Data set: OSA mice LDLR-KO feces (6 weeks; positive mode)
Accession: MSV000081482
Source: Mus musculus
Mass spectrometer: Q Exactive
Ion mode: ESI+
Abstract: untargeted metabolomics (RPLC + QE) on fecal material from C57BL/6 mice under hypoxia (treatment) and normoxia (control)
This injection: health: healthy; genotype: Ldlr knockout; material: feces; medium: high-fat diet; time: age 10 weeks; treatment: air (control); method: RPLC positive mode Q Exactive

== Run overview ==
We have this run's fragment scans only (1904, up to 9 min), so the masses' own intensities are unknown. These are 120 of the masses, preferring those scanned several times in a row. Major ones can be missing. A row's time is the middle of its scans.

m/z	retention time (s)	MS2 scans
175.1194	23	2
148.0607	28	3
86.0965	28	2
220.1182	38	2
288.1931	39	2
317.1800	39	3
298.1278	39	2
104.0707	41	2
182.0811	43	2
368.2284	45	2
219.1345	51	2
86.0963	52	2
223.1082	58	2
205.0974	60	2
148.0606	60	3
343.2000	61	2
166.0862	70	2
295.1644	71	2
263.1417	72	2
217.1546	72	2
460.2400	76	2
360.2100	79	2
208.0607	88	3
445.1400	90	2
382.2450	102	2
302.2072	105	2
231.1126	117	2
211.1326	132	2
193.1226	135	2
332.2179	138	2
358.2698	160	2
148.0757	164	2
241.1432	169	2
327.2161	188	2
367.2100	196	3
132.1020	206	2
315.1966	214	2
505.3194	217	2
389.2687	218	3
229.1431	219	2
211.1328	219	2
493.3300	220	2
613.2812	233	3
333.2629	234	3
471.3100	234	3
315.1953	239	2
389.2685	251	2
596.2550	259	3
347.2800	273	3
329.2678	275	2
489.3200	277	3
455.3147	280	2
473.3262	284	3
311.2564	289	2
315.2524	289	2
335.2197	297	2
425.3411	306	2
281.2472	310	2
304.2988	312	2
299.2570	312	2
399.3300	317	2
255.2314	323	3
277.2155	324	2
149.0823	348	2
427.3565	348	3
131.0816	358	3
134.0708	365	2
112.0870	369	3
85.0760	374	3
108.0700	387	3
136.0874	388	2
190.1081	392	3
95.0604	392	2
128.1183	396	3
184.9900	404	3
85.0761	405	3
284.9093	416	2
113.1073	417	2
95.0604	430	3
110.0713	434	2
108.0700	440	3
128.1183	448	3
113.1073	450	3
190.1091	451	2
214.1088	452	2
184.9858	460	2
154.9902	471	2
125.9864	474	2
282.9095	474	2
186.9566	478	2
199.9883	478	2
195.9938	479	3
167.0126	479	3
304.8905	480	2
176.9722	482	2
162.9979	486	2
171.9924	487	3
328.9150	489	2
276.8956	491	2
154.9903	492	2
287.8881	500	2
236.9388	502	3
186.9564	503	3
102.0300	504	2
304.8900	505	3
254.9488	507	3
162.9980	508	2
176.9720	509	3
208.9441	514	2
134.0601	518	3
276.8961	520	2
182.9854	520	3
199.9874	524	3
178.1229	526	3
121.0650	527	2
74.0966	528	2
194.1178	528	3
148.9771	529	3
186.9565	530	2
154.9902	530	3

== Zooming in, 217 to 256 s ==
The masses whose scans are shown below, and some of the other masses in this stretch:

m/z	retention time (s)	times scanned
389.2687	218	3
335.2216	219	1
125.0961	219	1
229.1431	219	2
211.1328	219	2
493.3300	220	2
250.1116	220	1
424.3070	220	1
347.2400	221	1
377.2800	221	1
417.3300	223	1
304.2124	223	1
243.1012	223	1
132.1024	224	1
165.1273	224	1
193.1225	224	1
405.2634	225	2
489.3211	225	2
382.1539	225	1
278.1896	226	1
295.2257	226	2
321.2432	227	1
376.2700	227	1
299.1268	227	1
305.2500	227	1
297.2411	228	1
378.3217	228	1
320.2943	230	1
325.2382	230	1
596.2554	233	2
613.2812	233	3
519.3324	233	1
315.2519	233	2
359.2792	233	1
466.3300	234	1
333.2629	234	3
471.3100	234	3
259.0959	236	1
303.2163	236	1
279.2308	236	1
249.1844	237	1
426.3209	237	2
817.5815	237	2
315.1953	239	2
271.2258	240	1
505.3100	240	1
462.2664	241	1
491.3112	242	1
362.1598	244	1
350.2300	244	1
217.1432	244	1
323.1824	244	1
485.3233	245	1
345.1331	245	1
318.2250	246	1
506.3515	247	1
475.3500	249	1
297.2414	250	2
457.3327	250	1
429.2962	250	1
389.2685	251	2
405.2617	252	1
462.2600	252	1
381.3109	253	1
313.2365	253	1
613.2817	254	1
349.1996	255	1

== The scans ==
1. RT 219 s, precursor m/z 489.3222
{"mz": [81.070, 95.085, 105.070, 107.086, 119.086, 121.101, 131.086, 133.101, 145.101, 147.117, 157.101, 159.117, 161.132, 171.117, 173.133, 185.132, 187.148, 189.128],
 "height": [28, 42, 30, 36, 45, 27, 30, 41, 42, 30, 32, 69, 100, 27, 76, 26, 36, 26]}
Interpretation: Fragments with one fitting formula: 161.132 C12H17+, 159.117 C12H15+, 145.101 C11H13+, 119.086 C9H11+, 95.085 C7H11+.

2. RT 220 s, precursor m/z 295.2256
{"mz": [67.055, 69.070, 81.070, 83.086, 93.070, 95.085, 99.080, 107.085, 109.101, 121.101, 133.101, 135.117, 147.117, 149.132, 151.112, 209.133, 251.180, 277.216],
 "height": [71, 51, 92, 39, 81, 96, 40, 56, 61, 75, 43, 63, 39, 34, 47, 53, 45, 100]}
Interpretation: Neutral losses: H2O to 277.216. Fragments with one fitting formula: 135.117 C10H15+, 95.085 C7H11+, 93.070 C7H9+, 81.070 C6H9+, 67.055 C5H7+.

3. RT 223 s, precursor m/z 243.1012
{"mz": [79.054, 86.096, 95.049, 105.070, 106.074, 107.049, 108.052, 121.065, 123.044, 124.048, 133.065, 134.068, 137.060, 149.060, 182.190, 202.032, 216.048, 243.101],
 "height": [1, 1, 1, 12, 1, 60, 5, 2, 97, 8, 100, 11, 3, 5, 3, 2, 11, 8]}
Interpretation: Assigned product ions: 133.065 C9H9O+, 123.044 C7H7O2+. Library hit: Equol; C15H14O3; [M+H]+; Oc1ccc(C2COc3cc(O)ccc3C2)cc1.

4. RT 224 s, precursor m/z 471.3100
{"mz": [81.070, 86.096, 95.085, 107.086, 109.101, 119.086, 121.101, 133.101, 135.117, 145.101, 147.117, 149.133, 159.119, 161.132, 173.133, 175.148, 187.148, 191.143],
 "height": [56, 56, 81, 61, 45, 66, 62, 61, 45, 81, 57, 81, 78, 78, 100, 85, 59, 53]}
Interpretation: Fragments with one fitting formula: 173.133 C13H17+, 149.133 C11H17+, 145.101 C11H13+, 119.086 C9H11+, 95.085 C7H11+.

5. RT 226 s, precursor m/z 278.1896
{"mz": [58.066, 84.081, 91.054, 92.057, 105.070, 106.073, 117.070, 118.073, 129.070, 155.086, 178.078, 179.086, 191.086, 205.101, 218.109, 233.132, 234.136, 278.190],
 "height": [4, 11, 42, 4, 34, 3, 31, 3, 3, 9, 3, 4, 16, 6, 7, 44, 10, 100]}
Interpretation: Neutral losses: C2H7N (dimethylamine or ethylamine) to 233.132. Characteristic ions: 91.054 benzyl/tropylium. C20H23N, seen as [M+H]+. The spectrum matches Amitriptyline, CN(C)CCC=C1c2ccccc2CCc2ccccc21 (MSI level 2).

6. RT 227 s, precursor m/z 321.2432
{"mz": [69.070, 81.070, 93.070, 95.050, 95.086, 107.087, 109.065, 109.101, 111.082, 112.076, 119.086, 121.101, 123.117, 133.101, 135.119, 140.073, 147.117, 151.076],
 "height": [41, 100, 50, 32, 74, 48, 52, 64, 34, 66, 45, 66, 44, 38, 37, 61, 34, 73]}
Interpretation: Fragments with one fitting formula: 109.101 C8H13+, 107.087 C8H11+, 95.086 C7H11+, 93.070 C7H9+, 81.070 C6H9+.

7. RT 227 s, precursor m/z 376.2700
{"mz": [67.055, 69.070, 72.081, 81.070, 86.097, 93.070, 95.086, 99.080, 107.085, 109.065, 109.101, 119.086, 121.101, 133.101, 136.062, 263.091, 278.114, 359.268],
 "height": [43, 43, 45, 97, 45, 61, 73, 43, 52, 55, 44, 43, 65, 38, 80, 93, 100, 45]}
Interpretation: Composition C19H38NO6+; not identified further. A better scan would help confirm this. (p = 0.92)

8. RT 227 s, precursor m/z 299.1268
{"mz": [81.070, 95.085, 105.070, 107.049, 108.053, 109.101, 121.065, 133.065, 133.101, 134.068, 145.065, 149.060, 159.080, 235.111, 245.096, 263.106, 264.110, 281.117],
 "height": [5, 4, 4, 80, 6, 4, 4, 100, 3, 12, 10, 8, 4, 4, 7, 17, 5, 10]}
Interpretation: Assigned product ions: 263.106 C18H15O2+, 133.065 C9H9O+, 107.049 C7H7O+. Formula C18H18O4, ion [M+H]+. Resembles Enterolactone (O=C1OCC(Cc2cccc(O)c2)C1Cc1cccc(O)c1) but not peak for peak; possibly an isomer.

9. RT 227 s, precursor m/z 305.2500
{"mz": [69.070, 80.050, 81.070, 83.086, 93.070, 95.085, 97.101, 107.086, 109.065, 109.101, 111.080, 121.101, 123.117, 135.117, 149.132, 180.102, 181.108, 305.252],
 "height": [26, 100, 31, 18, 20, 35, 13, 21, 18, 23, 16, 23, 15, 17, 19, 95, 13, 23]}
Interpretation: Assigned product ions: 109.101 C8H13+, 107.086 C8H11+, 95.085 C7H11+, 93.070 C7H9+, 81.070 C6H9+, 69.070 C5H9+. Best ion formula, uncertain: C20H33O2+. (p = 0.80)

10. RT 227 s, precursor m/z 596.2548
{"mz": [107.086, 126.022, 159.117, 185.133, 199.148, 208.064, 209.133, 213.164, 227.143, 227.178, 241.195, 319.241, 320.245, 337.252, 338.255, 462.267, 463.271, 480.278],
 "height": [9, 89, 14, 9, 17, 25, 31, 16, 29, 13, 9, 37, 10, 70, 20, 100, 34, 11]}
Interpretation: Fragments: 337.252 C24H33O+, 319.241 C24H31+, 227.143 C16H19O+, 209.133 C16H17+, 208.064 C7H14NO4S+, 126.022 C2H8NO3S+. Tentatively 3-Sulfocholyltaurine, CC(CCC(=O)NCCS(=O)(=O)O)C1CCC2C3C(O)CC4CC(OS(=O)(=O)O)CCC4(C)C3CC(O)C12C or a related isomer (C26H45NO10S2, [M+H]+). (p = 0.52). Likely class: Steroids and steroid derivatives.
Structure candidates for C26H45NO10S2 [M+H]+, most likely first: 0.40 3-Sulfocholyltaurine, CC(CCC(=O)NCCS(=O)(=O)O)C1CCC2C3C(O)CC4CC(OS(=O)(=O)O)CCC4(C)C3CC(O)C12C; 0.13 CC(CCC(=O)NCCS(=O)(=O)O)C1CCC2C3C(OS(=O)(=O)O)CC4CC(O)CCC4(C)C3CC(O)C12C; 0.06 CC(CCC(=O)NCCS(=O)(=O)O)C1CCC2C3C(OS(=O)(=O)O)C(O)C4CC(O)CCC4(C)C3CCC12C; 0.41 something else

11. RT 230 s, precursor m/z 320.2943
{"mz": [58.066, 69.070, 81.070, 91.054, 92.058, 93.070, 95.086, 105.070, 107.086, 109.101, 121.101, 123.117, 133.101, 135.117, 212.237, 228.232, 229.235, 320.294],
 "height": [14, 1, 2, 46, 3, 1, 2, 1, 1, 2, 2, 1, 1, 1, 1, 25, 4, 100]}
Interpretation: Fragment formulas: 228.232 C14H30NO+, 95.086 C7H11+, 91.054 C7H7+, 81.070 C6H9+, 58.066 C3H8N+. Ion C21H38NO+, likely [M]+ of C21H38NO; structure open. (p = 0.93).
Structure candidates for C21H38NO [M]+, most likely first: 0.49 benzyl-(12-hydroxydodecyl)-dimethylazanium, C[N+](C)(CCCCCCCCCCCCO)Cc1ccccc1; 0.08 benzyl-(11-hydroxydodecyl)-dimethylazanium, CC(O)CCCCCCCCCC[N+](C)(C)Cc1ccccc1; 0.05 benzyl-(2-hydroxydodecyl)-dimethylazanium, CCCCCCCCCCC(O)C[N+](C)(C)Cc1ccccc1; 0.38 something else

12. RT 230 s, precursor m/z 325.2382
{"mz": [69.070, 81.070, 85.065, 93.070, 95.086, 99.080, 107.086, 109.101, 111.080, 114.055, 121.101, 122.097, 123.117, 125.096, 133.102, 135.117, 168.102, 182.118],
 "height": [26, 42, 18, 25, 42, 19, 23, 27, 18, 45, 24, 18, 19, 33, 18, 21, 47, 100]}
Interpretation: Fragments with one fitting formula: 114.055 C5H8NO2+, 109.101 C8H13+, 95.086 C7H11+, 81.070 C6H9+, 69.070 C5H9+.

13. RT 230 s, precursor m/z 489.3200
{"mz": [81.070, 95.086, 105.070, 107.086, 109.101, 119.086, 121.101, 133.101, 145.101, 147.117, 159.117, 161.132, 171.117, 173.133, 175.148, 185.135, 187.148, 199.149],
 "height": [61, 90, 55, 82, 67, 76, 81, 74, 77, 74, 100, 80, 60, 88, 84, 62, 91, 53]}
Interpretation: Fragments with one fitting formula: 173.133 C13H17+, 161.132 C12H17+, 159.117 C12H15+, 107.086 C8H11+, 95.086 C7H11+.

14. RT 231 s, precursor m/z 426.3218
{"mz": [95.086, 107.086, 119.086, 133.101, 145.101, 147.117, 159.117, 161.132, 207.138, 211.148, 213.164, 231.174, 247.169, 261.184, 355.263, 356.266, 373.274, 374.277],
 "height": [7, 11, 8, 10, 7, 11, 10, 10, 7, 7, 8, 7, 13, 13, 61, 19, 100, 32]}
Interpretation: Assigned product ions: 373.274 C24H37O3+, 355.263 C24H35O2+, 147.117 C11H15+. Likely cholic acid, CC(CCC(=O)O)C1CCC2C3C(O)CC4CC(O)CCC4(C)C3CC(O)C12C or a close isomer (C24H40O5, [M+NH4]+). (p = 0.90). Likely class: Steroids and steroid derivatives.
Structure candidates for C24H40O5 [M+NH4]+, most likely first: 0.35 cholic acid, CC(CCC(=O)O)C1CCC2C3C(O)CC4CC(O)CCC4(C)C3CC(O)C12C; 0.16 Muricholic acid, CC(CCC(=O)O)C1CCC2C3C(O)C(O)C4CC(O)CCC4(C)C3CCC12C; 0.05 1,3,12-Trihydroxycholan-24-oic acid, CC(CCC(=O)O)C1CCC2C3CCC4CC(O)CC(O)C4(C)C3CC(O)C12C; 0.04 avicholic acid, CC(CCC(=O)O)C1C(O)CC2C3C(O)CC4CC(O)CCC4(C)C3CCC21C; 0.04 6a,12a-Dihydroxylithocholic acid, CC(CCC(=O)O)C1CCC2C3CC(O)C4CC(O)CCC4(C)C3CC(O)C12C; 0.36 something else

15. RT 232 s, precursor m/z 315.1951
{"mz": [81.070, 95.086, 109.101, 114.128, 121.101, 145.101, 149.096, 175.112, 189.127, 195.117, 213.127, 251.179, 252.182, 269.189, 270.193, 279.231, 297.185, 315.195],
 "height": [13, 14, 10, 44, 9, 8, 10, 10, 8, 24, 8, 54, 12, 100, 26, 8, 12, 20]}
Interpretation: Fragment formulas: 269.189 C19H25O+, 251.179 C19H23+. Composition C20H27O3+; not identified further. (p = 1.00)

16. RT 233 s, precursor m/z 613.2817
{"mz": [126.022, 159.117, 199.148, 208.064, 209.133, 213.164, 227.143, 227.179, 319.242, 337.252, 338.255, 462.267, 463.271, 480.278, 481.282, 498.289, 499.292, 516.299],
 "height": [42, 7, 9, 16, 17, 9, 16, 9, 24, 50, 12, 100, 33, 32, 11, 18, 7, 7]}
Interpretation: Elutes with scan 10, and together they fit one molecule, C26H45NO10S2, as [M+H]+ there and [M+NH4]+ here. Peaks explained: 498.289 C23H48NO6S2+, 208.064 C7H14NO4S+, 126.022 C2H8NO3S+. Tentatively 3-Sulfocholyltaurine, CC(CCC(=O)NCCS(=O)(=O)O)C1CCC2C3C(O)CC4CC(OS(=O)(=O)O)CCC4(C)C3CC(O)C12C or a related isomer (C26H45NO10S2, [M+NH4]+). (p = 0.52). Likely class: Steroids and steroid derivatives.
Structure candidates for C26H45NO10S2 [M+NH4]+, most likely first: 0.28 3-Sulfocholyltaurine, CC(CCC(=O)NCCS(=O)(=O)O)C1CCC2C3C(O)CC4CC(OS(=O)(=O)O)CCC4(C)C3CC(O)C12C; 0.14 CC(CCC(=O)NCCS(=O)(=O)O)C1CCC2C3C(OS(=O)(=O)O)CC4CC(O)CCC4(C)C3CC(O)C12C; 0.03 CC(CCC(=O)NCCS(=O)(=O)O)C1CCC2C3C(O)CC4CC(O)CCC4(C)C3CC(OS(=O)(=O)O)C12C (in silico); 0.55 something else

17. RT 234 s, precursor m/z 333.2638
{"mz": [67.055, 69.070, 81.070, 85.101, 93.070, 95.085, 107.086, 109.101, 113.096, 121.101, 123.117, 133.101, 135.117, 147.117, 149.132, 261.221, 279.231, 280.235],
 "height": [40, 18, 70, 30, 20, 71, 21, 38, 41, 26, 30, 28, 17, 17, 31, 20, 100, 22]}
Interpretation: Neutral losses: 3 H2O to 279.231. Ion C18H37O5+, likely [M+H]+ of C18H36O5; structure open. A better scan would help confirm this. (p = 0.71)

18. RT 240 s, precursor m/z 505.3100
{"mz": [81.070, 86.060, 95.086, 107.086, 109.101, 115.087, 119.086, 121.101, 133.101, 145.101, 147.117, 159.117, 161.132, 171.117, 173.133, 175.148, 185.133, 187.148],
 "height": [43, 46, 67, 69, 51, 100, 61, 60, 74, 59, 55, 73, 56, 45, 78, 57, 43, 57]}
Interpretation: Fragments with one fitting formula: 173.133 C13H17+, 159.117 C12H15+, 133.101 C10H13+, 115.087 C5H11N2O+, 107.086 C8H11+. Formula candidates: C28H45N2O4S+ 0.12.

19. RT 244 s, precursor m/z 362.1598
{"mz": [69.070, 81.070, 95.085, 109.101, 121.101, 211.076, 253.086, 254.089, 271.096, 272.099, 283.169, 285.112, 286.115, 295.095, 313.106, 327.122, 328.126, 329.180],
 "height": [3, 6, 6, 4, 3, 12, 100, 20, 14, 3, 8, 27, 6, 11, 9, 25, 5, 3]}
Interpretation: Assigned product ions: 285.112 C17H17O4+, 253.086 C16H13O3+. Ion C19H24NO6+, likely [M+NH4]+ of C19H20O6; structure open. (p = 0.94).
Structure candidates for C19H20O6 [M+NH4]+, most likely first: 0.07 COC(=O)CCc1ccc(O)c(-c2cc(CCC(=O)O)ccc2O)c1 (in silico); 0.03 COC(=O)CCc1ccc(Oc2cc(CCC(=O)O)ccc2O)cc1 (in silico); 0.90 something else

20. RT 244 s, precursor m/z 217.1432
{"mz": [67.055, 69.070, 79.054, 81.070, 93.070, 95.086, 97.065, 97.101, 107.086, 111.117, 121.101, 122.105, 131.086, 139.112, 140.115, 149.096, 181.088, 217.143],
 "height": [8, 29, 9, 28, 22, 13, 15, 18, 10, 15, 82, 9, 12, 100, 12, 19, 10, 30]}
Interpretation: Fragments: 149.096 C10H13O+, 139.112 C9H15O+, 97.101 C7H13+, 93.070 C7H9+, 81.070 C6H9+, 69.070 C5H9+. Level 2: 10-Methoxy-10-oxodecanoic acid | C11H20O4 | [M+H]+ | COC(=O)CCCCCCCCC(=O)O. (Organic acids and derivatives > Hydroxy acids and derivatives)

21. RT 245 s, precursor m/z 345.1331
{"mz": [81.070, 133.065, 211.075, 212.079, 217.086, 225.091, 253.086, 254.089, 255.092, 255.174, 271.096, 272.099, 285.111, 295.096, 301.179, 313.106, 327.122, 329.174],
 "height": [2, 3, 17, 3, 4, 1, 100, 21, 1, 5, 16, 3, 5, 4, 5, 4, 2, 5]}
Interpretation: Elutes with scan 19, and the two masses fit one molecule, C19H20O6, as [M+NH4]+ there and [M+H]+ here. So this ion is probably C19H21O6+.

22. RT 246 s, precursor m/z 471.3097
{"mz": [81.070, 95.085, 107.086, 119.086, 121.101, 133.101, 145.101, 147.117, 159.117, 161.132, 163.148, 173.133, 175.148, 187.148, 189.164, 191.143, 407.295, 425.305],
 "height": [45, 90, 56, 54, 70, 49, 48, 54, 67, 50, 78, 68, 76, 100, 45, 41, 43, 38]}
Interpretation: Assigned ions: 187.148 C14H19+, 175.148 C13H19+, 173.133 C13H17+, 163.148 C12H19+, 159.117 C12H15+, 95.085 C7H11+. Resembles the [M+H-H2O]+ spectrum of Arjungenin (CC1(C)CCC2(C(=O)O)CCC3(C)C(=CCC4C5(C)CC(O)C(O)C(C)(CO)C5CCC43C)C2C1O, m/z 487.3418); the precursor differs by -CH4. (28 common, 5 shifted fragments) That gives C29H43O5+. Treat the relationship as a lead only.

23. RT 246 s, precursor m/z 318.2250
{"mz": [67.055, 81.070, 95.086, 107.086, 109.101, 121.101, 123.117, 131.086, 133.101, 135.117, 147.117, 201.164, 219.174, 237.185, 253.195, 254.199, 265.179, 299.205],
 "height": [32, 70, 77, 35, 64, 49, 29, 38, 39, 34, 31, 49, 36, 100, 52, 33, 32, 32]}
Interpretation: Fragments: 237.185 C15H25O2+, 95.086 C7H11+. Ion C16H32NO5+, likely [M+NH4]+ of C16H28O5; structure open. (p = 0.92)

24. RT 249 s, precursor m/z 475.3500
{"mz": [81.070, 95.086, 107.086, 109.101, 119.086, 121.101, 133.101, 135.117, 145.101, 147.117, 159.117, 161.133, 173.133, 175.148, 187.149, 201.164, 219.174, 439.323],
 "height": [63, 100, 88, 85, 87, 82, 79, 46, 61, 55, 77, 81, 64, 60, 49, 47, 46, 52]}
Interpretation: Fragments with one fitting formula: 161.133 C12H17+, 119.086 C9H11+, 109.101 C8H13+, 107.086 C8H11+, 95.086 C7H11+.

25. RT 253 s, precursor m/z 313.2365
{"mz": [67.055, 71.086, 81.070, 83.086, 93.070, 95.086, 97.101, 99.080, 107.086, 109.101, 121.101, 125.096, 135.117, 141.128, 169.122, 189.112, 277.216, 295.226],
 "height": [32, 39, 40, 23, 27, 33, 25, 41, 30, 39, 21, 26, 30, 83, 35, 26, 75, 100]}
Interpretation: Assigned ions: 295.226 C18H31O3+, 277.216 C18H29O2+. Level 3: related to FA 18:2;O, with +O (+15.9949 Da). (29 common, 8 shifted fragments) Likely C18H32O4, observed as [M+H]+. The formula is firmer than the structure.

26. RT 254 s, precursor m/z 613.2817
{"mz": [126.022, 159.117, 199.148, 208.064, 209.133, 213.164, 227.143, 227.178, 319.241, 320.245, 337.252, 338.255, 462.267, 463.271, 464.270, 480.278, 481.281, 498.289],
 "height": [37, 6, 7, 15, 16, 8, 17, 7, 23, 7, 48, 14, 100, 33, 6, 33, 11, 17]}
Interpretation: Fragment formulas: 498.289 C23H48NO6S2+, 227.143 C16H19O+, 208.064 C7H14NO4S+, 126.022 C2H8NO3S+. Tentatively 3-Sulfocholyltaurine, CC(CCC(=O)NCCS(=O)(=O)O)C1CCC2C3C(O)CC4CC(OS(=O)(=O)O)CCC4(C)C3CC(O)C12C or a related isomer (C26H45NO10S2, [M+NH4]+). (p = 0.52). Likely class: Steroids and steroid derivatives.
Structure candidates for C26H45NO10S2 [M+NH4]+, most likely first: 0.28 3-Sulfocholyltaurine, CC(CCC(=O)NCCS(=O)(=O)O)C1CCC2C3C(O)CC4CC(OS(=O)(=O)O)CCC4(C)C3CC(O)C12C; 0.14 CC(CCC(=O)NCCS(=O)(=O)O)C1CCC2C3C(OS(=O)(=O)O)CC4CC(O)CCC4(C)C3CC(O)C12C; 0.03 CC(CCC(=O)NCCS(=O)(=O)O)C1CCC2C3C(O)CC4CC(O)CCC4(C)C3CC(OS(=O)(=O)O)C12C (in silico); 0.55 something else

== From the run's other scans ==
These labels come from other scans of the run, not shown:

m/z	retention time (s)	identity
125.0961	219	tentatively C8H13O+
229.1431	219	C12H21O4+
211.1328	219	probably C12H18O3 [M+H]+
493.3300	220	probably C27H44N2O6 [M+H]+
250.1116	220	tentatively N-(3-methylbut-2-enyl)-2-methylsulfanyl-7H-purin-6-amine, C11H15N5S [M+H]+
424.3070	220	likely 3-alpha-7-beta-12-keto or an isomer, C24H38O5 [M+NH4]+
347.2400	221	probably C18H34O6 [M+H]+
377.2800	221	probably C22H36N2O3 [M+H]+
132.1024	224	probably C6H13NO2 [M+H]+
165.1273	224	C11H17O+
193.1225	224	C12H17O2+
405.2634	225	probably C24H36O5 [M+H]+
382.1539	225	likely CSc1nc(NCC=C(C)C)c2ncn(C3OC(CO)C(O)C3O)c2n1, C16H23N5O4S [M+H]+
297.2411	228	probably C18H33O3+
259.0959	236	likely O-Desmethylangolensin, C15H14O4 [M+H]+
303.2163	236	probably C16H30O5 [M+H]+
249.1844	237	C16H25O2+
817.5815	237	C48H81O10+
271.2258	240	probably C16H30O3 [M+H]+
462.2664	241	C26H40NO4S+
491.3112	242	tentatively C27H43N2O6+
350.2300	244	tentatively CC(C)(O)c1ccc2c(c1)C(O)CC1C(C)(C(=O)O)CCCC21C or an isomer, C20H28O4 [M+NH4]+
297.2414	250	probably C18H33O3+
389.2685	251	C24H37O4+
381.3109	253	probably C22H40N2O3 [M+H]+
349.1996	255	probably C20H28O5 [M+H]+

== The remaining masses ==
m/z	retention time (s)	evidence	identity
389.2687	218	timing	probably [M+H-H2O]+ of the molecule that gives 424.3070 (likely 3-alpha-7-beta-12-keto or an isomer)
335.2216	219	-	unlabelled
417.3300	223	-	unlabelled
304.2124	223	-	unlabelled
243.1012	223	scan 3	putatively Equol, C15H14O3 [M+H]+
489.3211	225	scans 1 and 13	unlabelled
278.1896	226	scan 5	putatively Amitriptyline, C20H23N [M+H]+
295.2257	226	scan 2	unlabelled
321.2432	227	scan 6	unlabelled
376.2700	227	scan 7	probably C19H38NO6+
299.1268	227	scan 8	tentatively Enterolactone or an isomer, C18H18O4 [M+H]+
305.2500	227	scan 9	tentatively C20H33O2+
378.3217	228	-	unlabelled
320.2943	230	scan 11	probably C21H38NO [M]+
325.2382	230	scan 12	unlabelled
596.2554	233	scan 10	tentatively 3-Sulfocholyltaurine or an isomer, C26H45NO10S2 [M+H]+
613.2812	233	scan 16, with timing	probably [M+NH4]+ of the molecule that gives 596.2554 (tentatively 3-Sulfocholyltaurine or an isomer)
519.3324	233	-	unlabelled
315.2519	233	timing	probably [M+H-H2O]+ of the molecule that gives 333.2629 (C18H36O5)
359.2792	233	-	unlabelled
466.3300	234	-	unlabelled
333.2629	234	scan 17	probably C18H36O5 [M+H]+
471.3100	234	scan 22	C29H43O5+
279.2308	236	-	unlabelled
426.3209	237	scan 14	likely cholic acid or an isomer, C24H40O5 [M+NH4]+
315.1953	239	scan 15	C20H27O3+
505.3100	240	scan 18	unlabelled
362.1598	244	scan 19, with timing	probably [M+NH4]+ of the molecule that gives 345.1331 (C19H20O6)
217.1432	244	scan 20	putatively 10-Methoxy-10-oxodecanoic acid, C11H20O4 [M+H]+, usually a lab contaminant
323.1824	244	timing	probably [M+Na]+ of the molecule that gives 318.2250 (C16H28O5)
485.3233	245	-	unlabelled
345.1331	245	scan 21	probably C19H20O6 [M+H]+
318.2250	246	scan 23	probably C16H28O5 [M+NH4]+
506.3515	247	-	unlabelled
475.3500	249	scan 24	unlabelled
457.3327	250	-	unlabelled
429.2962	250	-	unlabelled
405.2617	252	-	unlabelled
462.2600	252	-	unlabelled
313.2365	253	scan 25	probably C18H32O4 [M+H]+
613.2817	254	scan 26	tentatively 3-Sulfocholyltaurine or an isomer, C26H45NO10S2 [M+NH4]+

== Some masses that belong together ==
- At 220 s, 2 masses probably come from one molecule, likely 3-alpha-7-beta-12-keto or an isomer (C24H38O5): 424.3070 [M+NH4]+ and 389.2687 [M+H-H2O]+.
- At 233 s, 2 masses probably come from one molecule, tentatively 3-Sulfocholyltaurine or an isomer (C26H45NO10S2): 596.2554 [M+H]+ and 613.2812 [M+NH4]+.
- At 234 s, 2 masses probably come from one molecule, C18H36O5: 333.2629 [M+H]+ and 315.2519 [M+H-H2O]+.
- At 245 s, 2 masses probably come from one molecule, C19H20O6: 345.1331 [M+H]+ and 362.1598 [M+NH4]+.
- At 246 s, 2 masses probably come from one molecule, C16H28O5: 318.2250 [M+NH4]+ and 323.1824 [M+Na]+.